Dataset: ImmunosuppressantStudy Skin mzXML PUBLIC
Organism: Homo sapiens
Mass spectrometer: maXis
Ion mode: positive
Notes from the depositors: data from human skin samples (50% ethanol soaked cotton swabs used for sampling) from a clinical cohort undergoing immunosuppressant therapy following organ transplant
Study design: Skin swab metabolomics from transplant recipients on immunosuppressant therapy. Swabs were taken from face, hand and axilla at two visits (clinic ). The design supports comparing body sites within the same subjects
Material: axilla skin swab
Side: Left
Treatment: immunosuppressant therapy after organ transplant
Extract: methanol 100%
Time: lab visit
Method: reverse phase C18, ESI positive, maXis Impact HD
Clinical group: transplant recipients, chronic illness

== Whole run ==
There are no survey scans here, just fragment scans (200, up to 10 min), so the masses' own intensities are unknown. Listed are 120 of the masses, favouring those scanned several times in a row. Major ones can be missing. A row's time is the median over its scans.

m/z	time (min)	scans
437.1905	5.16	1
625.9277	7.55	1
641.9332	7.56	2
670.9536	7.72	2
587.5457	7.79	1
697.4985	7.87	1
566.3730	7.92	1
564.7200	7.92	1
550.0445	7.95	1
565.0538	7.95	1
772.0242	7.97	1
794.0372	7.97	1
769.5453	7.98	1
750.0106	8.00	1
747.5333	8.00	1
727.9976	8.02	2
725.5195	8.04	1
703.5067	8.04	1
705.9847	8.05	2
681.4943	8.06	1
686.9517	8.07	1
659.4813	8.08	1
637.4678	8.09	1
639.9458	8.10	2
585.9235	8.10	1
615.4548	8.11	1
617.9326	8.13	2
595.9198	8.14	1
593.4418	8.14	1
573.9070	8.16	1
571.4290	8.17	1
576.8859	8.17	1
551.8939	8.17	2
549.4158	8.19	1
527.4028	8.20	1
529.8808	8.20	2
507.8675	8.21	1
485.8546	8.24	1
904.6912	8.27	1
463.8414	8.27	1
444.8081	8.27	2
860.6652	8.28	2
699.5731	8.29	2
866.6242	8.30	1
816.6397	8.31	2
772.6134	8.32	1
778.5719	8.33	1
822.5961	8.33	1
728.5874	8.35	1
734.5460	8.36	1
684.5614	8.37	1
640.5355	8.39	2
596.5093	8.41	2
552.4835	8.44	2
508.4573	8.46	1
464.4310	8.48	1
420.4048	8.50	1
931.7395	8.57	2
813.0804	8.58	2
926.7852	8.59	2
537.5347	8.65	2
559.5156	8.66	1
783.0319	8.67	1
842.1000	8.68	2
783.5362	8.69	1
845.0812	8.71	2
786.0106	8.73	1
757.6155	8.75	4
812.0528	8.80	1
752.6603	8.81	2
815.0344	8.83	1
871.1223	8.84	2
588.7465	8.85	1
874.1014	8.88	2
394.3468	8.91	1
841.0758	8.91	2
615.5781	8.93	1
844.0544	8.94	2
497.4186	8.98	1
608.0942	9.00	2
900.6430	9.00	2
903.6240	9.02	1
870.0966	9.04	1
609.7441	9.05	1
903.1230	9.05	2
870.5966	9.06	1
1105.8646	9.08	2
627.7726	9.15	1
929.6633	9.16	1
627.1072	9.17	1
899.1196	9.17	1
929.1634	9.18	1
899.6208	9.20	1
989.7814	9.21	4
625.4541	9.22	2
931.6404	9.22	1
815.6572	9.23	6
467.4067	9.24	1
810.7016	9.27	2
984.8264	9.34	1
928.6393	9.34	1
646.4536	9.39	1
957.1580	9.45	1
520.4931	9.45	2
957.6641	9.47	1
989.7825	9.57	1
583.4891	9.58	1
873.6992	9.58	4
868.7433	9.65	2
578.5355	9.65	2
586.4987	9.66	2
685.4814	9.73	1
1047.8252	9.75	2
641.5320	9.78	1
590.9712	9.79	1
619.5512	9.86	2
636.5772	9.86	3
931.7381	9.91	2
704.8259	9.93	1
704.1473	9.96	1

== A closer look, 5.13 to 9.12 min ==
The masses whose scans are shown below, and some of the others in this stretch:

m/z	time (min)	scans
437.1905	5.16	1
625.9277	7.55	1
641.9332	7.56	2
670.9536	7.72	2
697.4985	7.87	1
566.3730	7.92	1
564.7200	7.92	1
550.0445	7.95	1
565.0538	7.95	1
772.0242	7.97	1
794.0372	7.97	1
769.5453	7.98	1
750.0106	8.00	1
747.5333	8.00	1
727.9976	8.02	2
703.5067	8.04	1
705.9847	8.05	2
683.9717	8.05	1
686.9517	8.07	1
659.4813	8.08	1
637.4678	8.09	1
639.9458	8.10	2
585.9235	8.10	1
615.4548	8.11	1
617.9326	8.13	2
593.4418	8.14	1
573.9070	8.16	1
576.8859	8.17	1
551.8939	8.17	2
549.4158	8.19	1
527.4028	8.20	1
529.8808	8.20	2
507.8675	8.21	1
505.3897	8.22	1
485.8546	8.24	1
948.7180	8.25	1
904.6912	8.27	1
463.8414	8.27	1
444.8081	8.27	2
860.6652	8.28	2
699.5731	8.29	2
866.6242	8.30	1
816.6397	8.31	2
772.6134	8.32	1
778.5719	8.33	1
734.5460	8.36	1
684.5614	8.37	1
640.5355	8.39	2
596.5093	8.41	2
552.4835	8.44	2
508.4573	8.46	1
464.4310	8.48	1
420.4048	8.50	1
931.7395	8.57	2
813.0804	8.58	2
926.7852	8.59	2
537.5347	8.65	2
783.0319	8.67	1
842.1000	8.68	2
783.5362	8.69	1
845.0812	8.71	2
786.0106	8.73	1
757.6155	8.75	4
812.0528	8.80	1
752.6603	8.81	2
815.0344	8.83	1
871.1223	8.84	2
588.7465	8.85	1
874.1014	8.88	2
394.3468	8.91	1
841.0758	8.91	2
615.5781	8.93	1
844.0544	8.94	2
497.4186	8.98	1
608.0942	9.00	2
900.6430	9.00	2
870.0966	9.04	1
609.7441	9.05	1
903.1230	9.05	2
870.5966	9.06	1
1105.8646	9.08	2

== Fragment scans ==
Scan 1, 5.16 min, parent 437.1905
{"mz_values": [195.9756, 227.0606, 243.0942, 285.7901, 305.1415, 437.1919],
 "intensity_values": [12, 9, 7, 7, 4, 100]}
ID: Ion formula probably C24H30NaO6+. A better scan would help confirm this.

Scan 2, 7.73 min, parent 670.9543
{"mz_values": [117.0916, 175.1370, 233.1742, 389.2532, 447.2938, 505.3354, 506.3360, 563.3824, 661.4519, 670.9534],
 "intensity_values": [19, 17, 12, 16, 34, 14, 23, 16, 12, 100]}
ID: Low-mass fragments fit 117.0916 C6H13O2+. Formula: undetermined. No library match.

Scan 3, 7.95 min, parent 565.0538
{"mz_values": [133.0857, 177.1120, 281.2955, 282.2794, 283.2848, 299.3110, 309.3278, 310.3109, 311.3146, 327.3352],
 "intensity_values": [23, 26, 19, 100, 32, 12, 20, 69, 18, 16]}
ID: Formula: undetermined. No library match.

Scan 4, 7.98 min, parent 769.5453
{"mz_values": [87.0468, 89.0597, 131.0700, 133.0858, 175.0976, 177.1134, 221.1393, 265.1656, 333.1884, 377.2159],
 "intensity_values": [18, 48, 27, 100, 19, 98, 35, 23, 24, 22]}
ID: Low-mass fragments fit 89.0597 C4H9O2+. Commonly read as 89.0597 (polyethylene glycol unit), though other structures fit. Formula: undetermined. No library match.

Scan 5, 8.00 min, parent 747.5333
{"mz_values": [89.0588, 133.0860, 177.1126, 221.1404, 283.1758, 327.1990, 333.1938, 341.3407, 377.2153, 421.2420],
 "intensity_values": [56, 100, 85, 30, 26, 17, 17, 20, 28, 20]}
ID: Low-mass fragments fit 89.0588 C4H9O2+. Commonly read as 89.0588 (polyethylene glycol unit), though other structures fit. Formula: undetermined. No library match.

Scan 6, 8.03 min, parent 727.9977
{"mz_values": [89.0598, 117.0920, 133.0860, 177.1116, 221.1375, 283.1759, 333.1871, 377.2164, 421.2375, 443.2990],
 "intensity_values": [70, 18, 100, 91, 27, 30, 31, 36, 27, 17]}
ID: Low-mass fragments fit 117.0920 C6H13O2+, 89.0598 C4H9O2+. Commonly read as 89.0598 (polyethylene glycol unit), though other structures fit. Formula: undetermined. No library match.

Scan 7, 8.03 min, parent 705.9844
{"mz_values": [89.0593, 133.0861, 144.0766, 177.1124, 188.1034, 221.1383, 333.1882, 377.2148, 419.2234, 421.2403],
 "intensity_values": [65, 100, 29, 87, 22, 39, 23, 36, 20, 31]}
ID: Low-mass fragments fit 144.0766 C5H10N3O2+, 89.0593 C4H9O2+. Commonly read as 89.0593 (polyethylene glycol unit), though other structures fit. Formula: undetermined. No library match.

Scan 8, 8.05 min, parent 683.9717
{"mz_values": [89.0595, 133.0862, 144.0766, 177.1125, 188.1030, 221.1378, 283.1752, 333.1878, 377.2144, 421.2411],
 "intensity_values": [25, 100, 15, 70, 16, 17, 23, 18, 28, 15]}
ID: Low-mass fragments fit 89.0595 C4H9O2+. Commonly read as 89.0595 (polyethylene glycol unit), though other structures fit. Formula: undetermined. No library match.

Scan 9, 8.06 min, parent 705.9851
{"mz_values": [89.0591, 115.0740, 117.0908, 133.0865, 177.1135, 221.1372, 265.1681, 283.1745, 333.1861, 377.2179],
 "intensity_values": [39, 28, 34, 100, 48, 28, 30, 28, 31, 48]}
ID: Low-mass fragments fit 133.0865 C6H13O3+, 89.0591 C4H9O2+. Commonly read as 133.0865 (polyethylene glycol unit), 89.0591 (polyethylene glycol unit), though other structures fit. Formula: undetermined. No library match.

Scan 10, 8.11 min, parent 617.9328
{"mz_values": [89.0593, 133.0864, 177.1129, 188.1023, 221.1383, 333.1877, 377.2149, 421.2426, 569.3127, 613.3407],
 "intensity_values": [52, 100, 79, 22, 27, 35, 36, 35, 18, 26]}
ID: Low-mass fragments fit 133.0864 C6H13O3+, 89.0593 C4H9O2+. Commonly read as 133.0864 (polyethylene glycol unit), 89.0593 (polyethylene glycol unit), though other structures fit. Formula: undetermined. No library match.

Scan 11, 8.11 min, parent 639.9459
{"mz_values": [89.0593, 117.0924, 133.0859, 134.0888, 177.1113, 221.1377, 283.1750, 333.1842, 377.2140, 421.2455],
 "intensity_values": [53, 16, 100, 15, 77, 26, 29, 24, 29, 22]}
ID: Low-mass fragments fit 89.0593 C4H9O2+. Commonly read as 89.0593 (polyethylene glycol unit), though other structures fit. Formula: undetermined. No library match.

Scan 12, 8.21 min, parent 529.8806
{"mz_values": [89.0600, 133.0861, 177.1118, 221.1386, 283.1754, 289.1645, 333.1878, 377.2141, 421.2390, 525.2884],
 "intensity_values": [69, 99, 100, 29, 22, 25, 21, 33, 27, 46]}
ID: Low-mass fragments fit 89.0600 C4H9O2+. Commonly read as 89.0600 (polyethylene glycol unit), though other structures fit. Formula: undetermined. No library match.

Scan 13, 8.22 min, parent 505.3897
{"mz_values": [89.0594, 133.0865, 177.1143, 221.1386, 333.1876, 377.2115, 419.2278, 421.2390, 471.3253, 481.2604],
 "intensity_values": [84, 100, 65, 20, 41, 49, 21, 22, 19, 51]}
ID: Low-mass fragments fit 133.0865 C6H13O3+, 89.0594 C4H9O2+. Commonly read as 133.0865 (polyethylene glycol unit), 89.0594 (polyethylene glycol unit), though other structures fit. Formula: undetermined. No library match.

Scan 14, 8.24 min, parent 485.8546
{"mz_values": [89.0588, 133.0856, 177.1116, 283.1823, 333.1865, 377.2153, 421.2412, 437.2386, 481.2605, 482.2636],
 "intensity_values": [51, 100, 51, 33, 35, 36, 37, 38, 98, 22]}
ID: Low-mass fragments fit 89.0588 C4H9O2+. Commonly read as 89.0588 (polyethylene glycol unit), though other structures fit. Formula: undetermined. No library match.

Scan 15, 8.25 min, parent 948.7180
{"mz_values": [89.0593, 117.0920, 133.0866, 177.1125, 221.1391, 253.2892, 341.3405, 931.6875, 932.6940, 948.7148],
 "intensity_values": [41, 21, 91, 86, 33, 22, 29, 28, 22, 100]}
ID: Ion formula probably C48H102NO16+.
Fragment ions:
- 89.0593 = C4H9O2+
- 117.0920 = C6H13O2+
- 133.0866 = C6H13O3+
- 177.1125 = C8H17O4+
- 221.1391 = C10H21O5+
- 253.2892 = C18H37+
- 341.3405 = C22H45O2+
- 931.6875 = C48H99O16+ (NH3 lost)
- 932.6940 = C47H98NO16+ (CH4 lost)
- 948.7148 = C48H102NO16+ precursor

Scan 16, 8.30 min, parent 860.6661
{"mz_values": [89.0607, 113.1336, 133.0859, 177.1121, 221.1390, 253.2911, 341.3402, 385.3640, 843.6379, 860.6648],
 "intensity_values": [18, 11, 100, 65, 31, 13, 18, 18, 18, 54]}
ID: C44H94NO14+; most likely C44H90O14 as [M+NH4]+. No structure assigned.
Fragment ions:
- 89.0607 = C4H9O2+
- 133.0859 = C6H13O3+
- 177.1121 = C8H17O4+
- 221.1390 = C10H21O5+
- 341.3402 = C22H45O2+
- 843.6379 = C44H91O14+ (NH3 lost)
- 860.6648 = C44H94NO14+ precursor
Chance of each structure for C44H90O14 [M+NH4]+:
- CCCCCCCCCCCCCCCCCCOCCOCCOCCOCCOCCOCCOCCOCCOCCOCCOCCOCCOCCO, p=33%
- not listed, p=67%

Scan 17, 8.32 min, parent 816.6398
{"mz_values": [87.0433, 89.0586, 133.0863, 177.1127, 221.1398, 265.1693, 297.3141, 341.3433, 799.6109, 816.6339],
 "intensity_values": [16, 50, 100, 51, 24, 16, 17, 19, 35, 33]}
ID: [M+NH4]+ of C42H86O13; a weak lead is CCCCCCCCCCCCCCCCCCOCCOCCOCCOCCOCCOCCOCCOCCOCCOCCOCCOCCO or something close to it.
Fragment ions:
- 87.0433 = C4H7O2+
- 133.0863 = C6H13O3+
- 177.1127 = C8H17O4+
- 221.1398 = C10H21O5+
- 297.3141 = C20H41O+
- 341.3433 = C22H45O2+
- 799.6109 = C42H87O13+ (NH3 lost)
- 816.6339 = C42H90NO13+ precursor
Chance of each structure for C42H86O13 [M+NH4]+:
- CCCCCCCCCCCCCCCCCCOCCOCCOCCOCCOCCOCCOCCOCCOCCOCCOCCOCCO, p=40%
- CC(CCC(COCCOCCOCCOCCOCCOCCOCCOCCOCCOCCOCCOCCO)C(C)CC(C)(C)C)CC(C)(C)C, p=3%
- not listed, p=57%

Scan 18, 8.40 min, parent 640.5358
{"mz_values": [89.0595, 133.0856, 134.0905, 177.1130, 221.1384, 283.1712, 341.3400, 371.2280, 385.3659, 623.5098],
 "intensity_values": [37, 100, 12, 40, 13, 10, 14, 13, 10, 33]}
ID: [M+NH4]+ of C34H70O9; a weak lead is CCCCCCCCCCCCCCCCCCOCCOCCOCCOCCOCCOCCOCCOCCO or something close to it. Class: Organooxygen compounds.
Fragment ions:
- 341.3400 = C22H45O2+
- 371.2280 = C16H35O9+
- 623.5098 = C34H71O9+ (NH3 lost)
Chance of each structure for C34H70O9 [M+NH4]+:
- CCCCCCCCCCCCCCCCCCOCCOCCOCCOCCOCCOCCOCCOCCO, p=43%
- not listed, p=57%

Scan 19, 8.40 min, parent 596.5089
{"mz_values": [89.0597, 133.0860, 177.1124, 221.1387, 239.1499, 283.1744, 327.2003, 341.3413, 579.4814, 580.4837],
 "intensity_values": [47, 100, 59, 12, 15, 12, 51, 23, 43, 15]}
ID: [M+NH4]+ of C32H66O8; a weak lead is CCCCCCCCCCCCCCCCCCOCCOCCOCCOCCOCCOCCOCCO or something close to it. Class: Organooxygen compounds.
Fragment ions:
- 239.1499 = C10H23O6+
- 283.1744 = C12H27O7+
- 327.2003 = C14H31O8+
- 579.4814 = C32H67O8+ (NH3 lost)

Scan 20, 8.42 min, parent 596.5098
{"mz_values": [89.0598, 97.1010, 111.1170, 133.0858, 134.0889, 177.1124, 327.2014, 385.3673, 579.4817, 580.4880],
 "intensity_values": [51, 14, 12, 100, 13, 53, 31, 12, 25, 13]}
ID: [M+NH4]+ of C32H66O8; a weak lead is CCCCCCCCCCCCCCCCCCOCCOCCOCCOCCOCCOCCOCCO or something close to it.
Fragment ions:
- 97.1010 = C7H13+
- 111.1170 = C8H15+
- 327.2014 = C14H31O8+
- 579.4817 = C32H67O8+ (NH3 lost)

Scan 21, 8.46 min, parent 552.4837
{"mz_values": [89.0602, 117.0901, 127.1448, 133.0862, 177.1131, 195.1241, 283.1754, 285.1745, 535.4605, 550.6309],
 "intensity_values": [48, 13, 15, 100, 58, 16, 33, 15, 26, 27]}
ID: [M+NH4]+ of C30H62O7; a weak lead is CCCCCCCCCCCCCCCCCCOCCOCCOCCOCCOCCOCCO or something close to it. Class: Organooxygen compounds.
Fragment ions:
- 117.0901 = C6H13O2+
- 283.1754 = C12H27O7+
- 535.4605 = C30H63O7+ (NH3 lost)
Chance of each structure for C30H62O7 [M+NH4]+:
- CCCCCCCCCCCCCCCCCCOCCOCCOCCOCCOCCOCCO, p=38%
- not listed, p=62%

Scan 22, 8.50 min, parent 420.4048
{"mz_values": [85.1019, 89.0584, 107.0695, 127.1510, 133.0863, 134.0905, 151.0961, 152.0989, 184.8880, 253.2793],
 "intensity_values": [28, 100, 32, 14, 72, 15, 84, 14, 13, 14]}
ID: Low-mass fragments fit 133.0863 C6H13O3+, 107.0695 C4H11O3+, 85.1019 C6H13+. Commonly read as 133.0863 (polyethylene glycol unit), though other structures fit. Formula: undetermined. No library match.

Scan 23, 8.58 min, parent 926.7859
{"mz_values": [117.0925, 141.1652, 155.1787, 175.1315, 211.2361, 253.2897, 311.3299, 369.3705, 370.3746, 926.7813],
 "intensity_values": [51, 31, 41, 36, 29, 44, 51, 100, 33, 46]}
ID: Ion formula probably C51H108NO12+.
Fragment ions:
- 155.1787 = C11H23+
- 253.2897 = C18H37+
- 311.3299 = C21H43O+
- 369.3705 = C24H49O2+
- 926.7813 = C51H108NO12+ precursor
Chance of each structure for C51H104O12 [M+NH4]+:
- CCCCCCCCCCCCCCCCCCOCC(C)OCC(C)OCC(C)OCC(C)OCC(C)OCC(C)OCC(C)OCC(C)OCC(C)OCC(C)OCC(C)O (in silico), p=13%
- not listed, p=87%

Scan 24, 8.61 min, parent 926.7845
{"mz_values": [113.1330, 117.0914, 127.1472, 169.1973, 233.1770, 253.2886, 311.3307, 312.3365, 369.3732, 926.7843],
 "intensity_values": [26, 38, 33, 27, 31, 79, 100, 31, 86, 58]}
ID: Ion formula probably C51H108NO12+.
Fragment ions:
- 113.1330 = C8H17+
- 117.0914 = C6H13O2+
- 127.1472 = C9H19+
- 233.1770 = C15H23NO+•
- 253.2886 = C18H37+
- 311.3307 = C21H43O+
- 369.3732 = C24H49O2+
- 926.7843 = C51H108NO12+ precursor

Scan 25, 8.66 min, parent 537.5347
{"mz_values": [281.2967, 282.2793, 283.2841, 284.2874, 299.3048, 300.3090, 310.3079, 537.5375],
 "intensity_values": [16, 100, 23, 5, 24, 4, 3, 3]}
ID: Ion formula probably C34H69N2O2+. A better scan would help confirm this.
Fragment ions:
- 281.2967 = C18H37N2+
- 282.2793 = C18H36NO+
- 299.3048 = C18H39N2O+
- 537.5375 = C34H69N2O2+ precursor
Chance of each structure for C34H68N2O2 [M+H]+:
- N-[2-(hexadecanoylamino)ethyl]hexadecanamide, CCCCCCCCCCCCCCCC(=O)NCCNC(=O)CCCCCCCCCCCCCCC, p=25%
- 2-hexyl-N-[2-(2-hexyldecanoylamino)ethyl]decanamide, CCCCCCCCC(CCCCCC)C(=O)NCCNC(=O)C(CCCCCC)CCCCCCCC, p=3%
- not listed, p=72%

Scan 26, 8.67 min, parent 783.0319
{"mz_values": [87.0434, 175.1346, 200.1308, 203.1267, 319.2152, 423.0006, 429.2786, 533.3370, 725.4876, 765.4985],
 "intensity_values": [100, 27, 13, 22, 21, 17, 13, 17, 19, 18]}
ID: Low-mass fragments fit 87.0434 C4H7O2+. Formula: undetermined. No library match.

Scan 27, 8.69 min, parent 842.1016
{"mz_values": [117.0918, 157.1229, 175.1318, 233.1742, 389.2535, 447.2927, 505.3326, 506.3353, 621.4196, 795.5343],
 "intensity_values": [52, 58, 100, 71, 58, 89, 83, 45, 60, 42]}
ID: Low-mass fragments fit 157.1229 C9H17O2+, 117.0918 C6H13O2+. Formula: undetermined. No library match.

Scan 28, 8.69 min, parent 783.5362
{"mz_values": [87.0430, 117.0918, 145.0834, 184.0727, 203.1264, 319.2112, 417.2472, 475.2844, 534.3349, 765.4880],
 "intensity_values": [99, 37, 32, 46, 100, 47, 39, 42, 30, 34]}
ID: Low-mass fragments fit 117.0918 C6H13O2+. Formula: undetermined. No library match.

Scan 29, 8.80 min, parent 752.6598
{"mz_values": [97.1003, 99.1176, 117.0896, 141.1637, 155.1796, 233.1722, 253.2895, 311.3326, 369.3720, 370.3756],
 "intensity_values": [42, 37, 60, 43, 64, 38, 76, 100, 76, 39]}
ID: C42H90NO9+; most likely C42H86O9 as [M+NH4]+. No structure assigned. Class: Organooxygen compounds.
Fragment ions:
- 97.1003 = C7H13+
- 99.1176 = C7H15+
- 141.1637 = C10H21+
- 155.1796 = C11H23+
- 253.2895 = C18H37+
- 311.3326 = C21H43O+
- 369.3720 = C24H49O2+

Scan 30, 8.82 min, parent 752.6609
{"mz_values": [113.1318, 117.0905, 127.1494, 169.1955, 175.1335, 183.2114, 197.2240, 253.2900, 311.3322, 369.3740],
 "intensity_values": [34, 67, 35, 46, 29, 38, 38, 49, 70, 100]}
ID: C42H90NO9+; most likely C42H86O9 as [M+NH4]+. No structure assigned. Class: Organooxygen compounds.
Fragment ions:
- 113.1318 = C8H17+
- 117.0905 = C6H13O2+
- 169.1955 = C12H25+
- 175.1335 = C9H19O3+
- 183.2114 = C13H27+
- 253.2900 = C18H37+
- 311.3322 = C21H43O+
- 369.3740 = C24H49O2+

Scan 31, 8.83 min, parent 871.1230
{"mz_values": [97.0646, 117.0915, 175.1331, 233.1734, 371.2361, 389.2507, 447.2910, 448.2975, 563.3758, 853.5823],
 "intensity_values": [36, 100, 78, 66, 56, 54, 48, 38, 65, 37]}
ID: Low-mass fragments fit 117.0915 C6H13O2+. Formula: undetermined. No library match.

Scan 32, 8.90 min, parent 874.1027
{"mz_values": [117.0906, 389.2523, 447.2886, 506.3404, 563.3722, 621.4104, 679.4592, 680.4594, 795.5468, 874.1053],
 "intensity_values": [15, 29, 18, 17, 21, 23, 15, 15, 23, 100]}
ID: Formula: undetermined. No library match.

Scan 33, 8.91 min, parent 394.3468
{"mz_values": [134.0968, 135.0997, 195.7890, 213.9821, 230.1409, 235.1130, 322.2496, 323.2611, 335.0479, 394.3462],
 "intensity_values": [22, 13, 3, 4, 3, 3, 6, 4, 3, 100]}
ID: [M+H]+ of C28H43N; a weak lead is DODPA, CC(C)(C)CC(C)(C)c1ccc(Nc2ccc(C(C)(C)CC(C)(C)C)cc2)cc1 or something close to it.

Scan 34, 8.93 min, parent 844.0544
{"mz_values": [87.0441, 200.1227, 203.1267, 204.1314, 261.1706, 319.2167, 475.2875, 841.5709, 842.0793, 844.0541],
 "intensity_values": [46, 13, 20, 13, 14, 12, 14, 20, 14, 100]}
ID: Low-mass fragments fit 87.0441 C4H7O2+. Formula: undetermined. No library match.

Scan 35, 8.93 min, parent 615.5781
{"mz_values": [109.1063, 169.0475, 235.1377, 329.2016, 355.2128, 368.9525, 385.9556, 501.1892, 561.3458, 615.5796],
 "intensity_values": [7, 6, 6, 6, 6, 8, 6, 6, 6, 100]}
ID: Ion formula C38H76N2NaO2+; adduct and structure open. Another ion of the same compound would help confirm this.

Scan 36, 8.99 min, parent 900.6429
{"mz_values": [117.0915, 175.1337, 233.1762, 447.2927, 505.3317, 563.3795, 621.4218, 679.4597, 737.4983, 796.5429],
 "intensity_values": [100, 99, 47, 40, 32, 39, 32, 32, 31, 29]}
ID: Low-mass fragments fit 117.0915 C6H13O2+. Formula: undetermined. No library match.

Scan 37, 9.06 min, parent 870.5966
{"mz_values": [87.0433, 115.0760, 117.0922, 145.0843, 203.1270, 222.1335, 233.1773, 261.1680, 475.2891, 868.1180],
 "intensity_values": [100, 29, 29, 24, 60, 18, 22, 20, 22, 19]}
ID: Low-mass fragments fit 115.0760 C6H11O2+, 87.0433 C4H7O2+. Formula: undetermined. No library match.

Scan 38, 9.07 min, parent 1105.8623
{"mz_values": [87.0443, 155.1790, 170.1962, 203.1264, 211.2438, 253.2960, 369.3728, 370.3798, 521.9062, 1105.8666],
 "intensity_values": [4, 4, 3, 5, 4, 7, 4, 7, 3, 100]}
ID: Ion formula probably C60H122NaO15+. Another ion of the same compound would help confirm this.

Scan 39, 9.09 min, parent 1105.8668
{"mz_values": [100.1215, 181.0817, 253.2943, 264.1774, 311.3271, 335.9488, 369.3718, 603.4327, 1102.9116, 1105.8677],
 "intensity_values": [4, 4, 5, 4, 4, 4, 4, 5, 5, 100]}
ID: Ion formula probably C60H122NaO15+. Another ion of the same compound would help confirm this.

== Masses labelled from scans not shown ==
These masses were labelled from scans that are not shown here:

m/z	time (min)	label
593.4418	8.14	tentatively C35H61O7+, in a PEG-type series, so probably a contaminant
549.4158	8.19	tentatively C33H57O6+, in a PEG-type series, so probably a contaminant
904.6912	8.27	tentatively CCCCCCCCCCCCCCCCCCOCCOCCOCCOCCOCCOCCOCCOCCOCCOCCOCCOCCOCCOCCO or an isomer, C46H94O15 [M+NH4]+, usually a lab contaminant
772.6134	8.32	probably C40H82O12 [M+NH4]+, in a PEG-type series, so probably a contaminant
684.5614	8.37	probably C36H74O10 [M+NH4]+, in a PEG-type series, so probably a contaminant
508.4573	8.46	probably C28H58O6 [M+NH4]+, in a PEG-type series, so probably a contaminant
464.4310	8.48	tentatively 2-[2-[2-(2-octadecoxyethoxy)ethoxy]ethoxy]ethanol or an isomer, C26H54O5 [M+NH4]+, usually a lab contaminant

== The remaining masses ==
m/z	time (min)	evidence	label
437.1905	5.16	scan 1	tentatively C24H30NaO6+
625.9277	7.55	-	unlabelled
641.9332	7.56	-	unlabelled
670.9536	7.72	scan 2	unlabelled
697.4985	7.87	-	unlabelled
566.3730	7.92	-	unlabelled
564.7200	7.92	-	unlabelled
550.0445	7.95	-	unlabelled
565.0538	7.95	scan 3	unlabelled
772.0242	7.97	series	probably an ethoxylated polymer, one of a series 44.026 Da apart in neutral mass
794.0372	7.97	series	probably an ethoxylated polymer, one of a series 44.026 Da apart in neutral mass
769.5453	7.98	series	probably an ethoxylated polymer, one of a series 44.026 Da apart in neutral mass
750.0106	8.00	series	probably an ethoxylated polymer, one of a series 44.026 Da apart in neutral mass
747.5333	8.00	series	probably an ethoxylated polymer, one of a series 44.026 Da apart in neutral mass
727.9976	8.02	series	probably an ethoxylated polymer, one of a series 44.026 Da apart in neutral mass
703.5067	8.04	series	probably an ethoxylated polymer, one of a series 44.026 Da apart in neutral mass
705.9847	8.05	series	probably an ethoxylated polymer, one of a series 44.026 Da apart in neutral mass
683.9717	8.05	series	probably an ethoxylated polymer, one of a series 44.026 Da apart in neutral mass
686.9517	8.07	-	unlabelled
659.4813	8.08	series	probably an ethoxylated polymer, one of a series 44.026 Da apart in neutral mass
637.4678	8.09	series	probably an ethoxylated polymer, one of a series 44.026 Da apart in neutral mass
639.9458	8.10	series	probably an ethoxylated polymer, one of a series 44.026 Da apart in neutral mass
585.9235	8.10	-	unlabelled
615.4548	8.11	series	probably an ethoxylated polymer, one of a series 44.026 Da apart in neutral mass
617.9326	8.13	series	probably an ethoxylated polymer, one of a series 44.026 Da apart in neutral mass
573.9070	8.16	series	probably an ethoxylated polymer, one of a series 44.026 Da apart in neutral mass
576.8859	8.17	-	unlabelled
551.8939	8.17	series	probably an ethoxylated polymer, one of a series 44.026 Da apart in neutral mass
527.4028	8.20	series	probably an ethoxylated polymer, one of a series 44.026 Da apart in neutral mass
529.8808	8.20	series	probably an ethoxylated polymer, one of a series 44.026 Da apart in neutral mass
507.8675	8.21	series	probably an ethoxylated polymer, one of a series 44.026 Da apart in neutral mass
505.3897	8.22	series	probably an ethoxylated polymer, one of a series 44.026 Da apart in neutral mass
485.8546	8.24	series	probably an ethoxylated polymer, one of a series 44.026 Da apart in neutral mass
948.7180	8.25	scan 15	tentatively C48H102NO16+, in a PEG-type series, so probably a contaminant
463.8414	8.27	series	probably an ethoxylated polymer, one of a series 44.026 Da apart in neutral mass
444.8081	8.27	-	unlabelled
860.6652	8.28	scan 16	probably C44H90O14 [M+NH4]+, in a PEG-type series, so probably a contaminant
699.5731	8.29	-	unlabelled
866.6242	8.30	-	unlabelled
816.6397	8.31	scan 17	tentatively CCCCCCCCCCCCCCCCCCOCCOCCOCCOCCOCCOCCOCCOCCOCCOCCOCCOCCO or an isomer, C42H86O13 [M+NH4]+, usually a lab contaminant
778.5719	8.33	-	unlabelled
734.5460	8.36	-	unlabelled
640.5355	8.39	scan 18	tentatively CCCCCCCCCCCCCCCCCCOCCOCCOCCOCCOCCOCCOCCOCCO or an isomer, C34H70O9 [M+NH4]+, usually a lab contaminant
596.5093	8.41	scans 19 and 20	tentatively CCCCCCCCCCCCCCCCCCOCCOCCOCCOCCOCCOCCOCCO or an isomer, C32H66O8 [M+NH4]+, usually a lab contaminant
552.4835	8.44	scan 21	tentatively CCCCCCCCCCCCCCCCCCOCCOCCOCCOCCOCCOCCO or an isomer, C30H62O7 [M+NH4]+, usually a lab contaminant
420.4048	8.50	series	probably an ethoxylated polymer, one of a series 44.026 Da apart in neutral mass
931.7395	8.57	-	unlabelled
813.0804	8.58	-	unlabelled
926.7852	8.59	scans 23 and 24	tentatively C51H108NO12+
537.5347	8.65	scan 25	tentatively C34H69N2O2+
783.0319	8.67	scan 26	unlabelled
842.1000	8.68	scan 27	unlabelled
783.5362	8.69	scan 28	unlabelled
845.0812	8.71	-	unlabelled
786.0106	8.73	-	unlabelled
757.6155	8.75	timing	probably [M+Na]+ of the molecule that gives 752.6603 (C42H86O9)
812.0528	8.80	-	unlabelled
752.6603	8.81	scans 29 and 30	probably C42H86O9 [M+NH4]+
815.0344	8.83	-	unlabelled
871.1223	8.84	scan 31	unlabelled
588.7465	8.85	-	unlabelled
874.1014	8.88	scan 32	unlabelled
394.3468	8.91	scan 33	tentatively DODPA or an isomer, C28H43N [M+H]+, usually a lab contaminant
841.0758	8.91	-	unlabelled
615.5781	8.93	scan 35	probably C38H76N2NaO2+
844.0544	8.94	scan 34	unlabelled
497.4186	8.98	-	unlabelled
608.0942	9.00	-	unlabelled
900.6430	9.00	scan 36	unlabelled
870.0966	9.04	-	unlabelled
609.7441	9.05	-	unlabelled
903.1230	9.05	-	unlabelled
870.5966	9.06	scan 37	unlabelled
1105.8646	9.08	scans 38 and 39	tentatively C60H122NaO15+

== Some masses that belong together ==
- At 8.81 min, 2 masses probably come from one molecule, C42H86O9: 752.6603 [M+NH4]+ and 757.6155 [M+Na]+.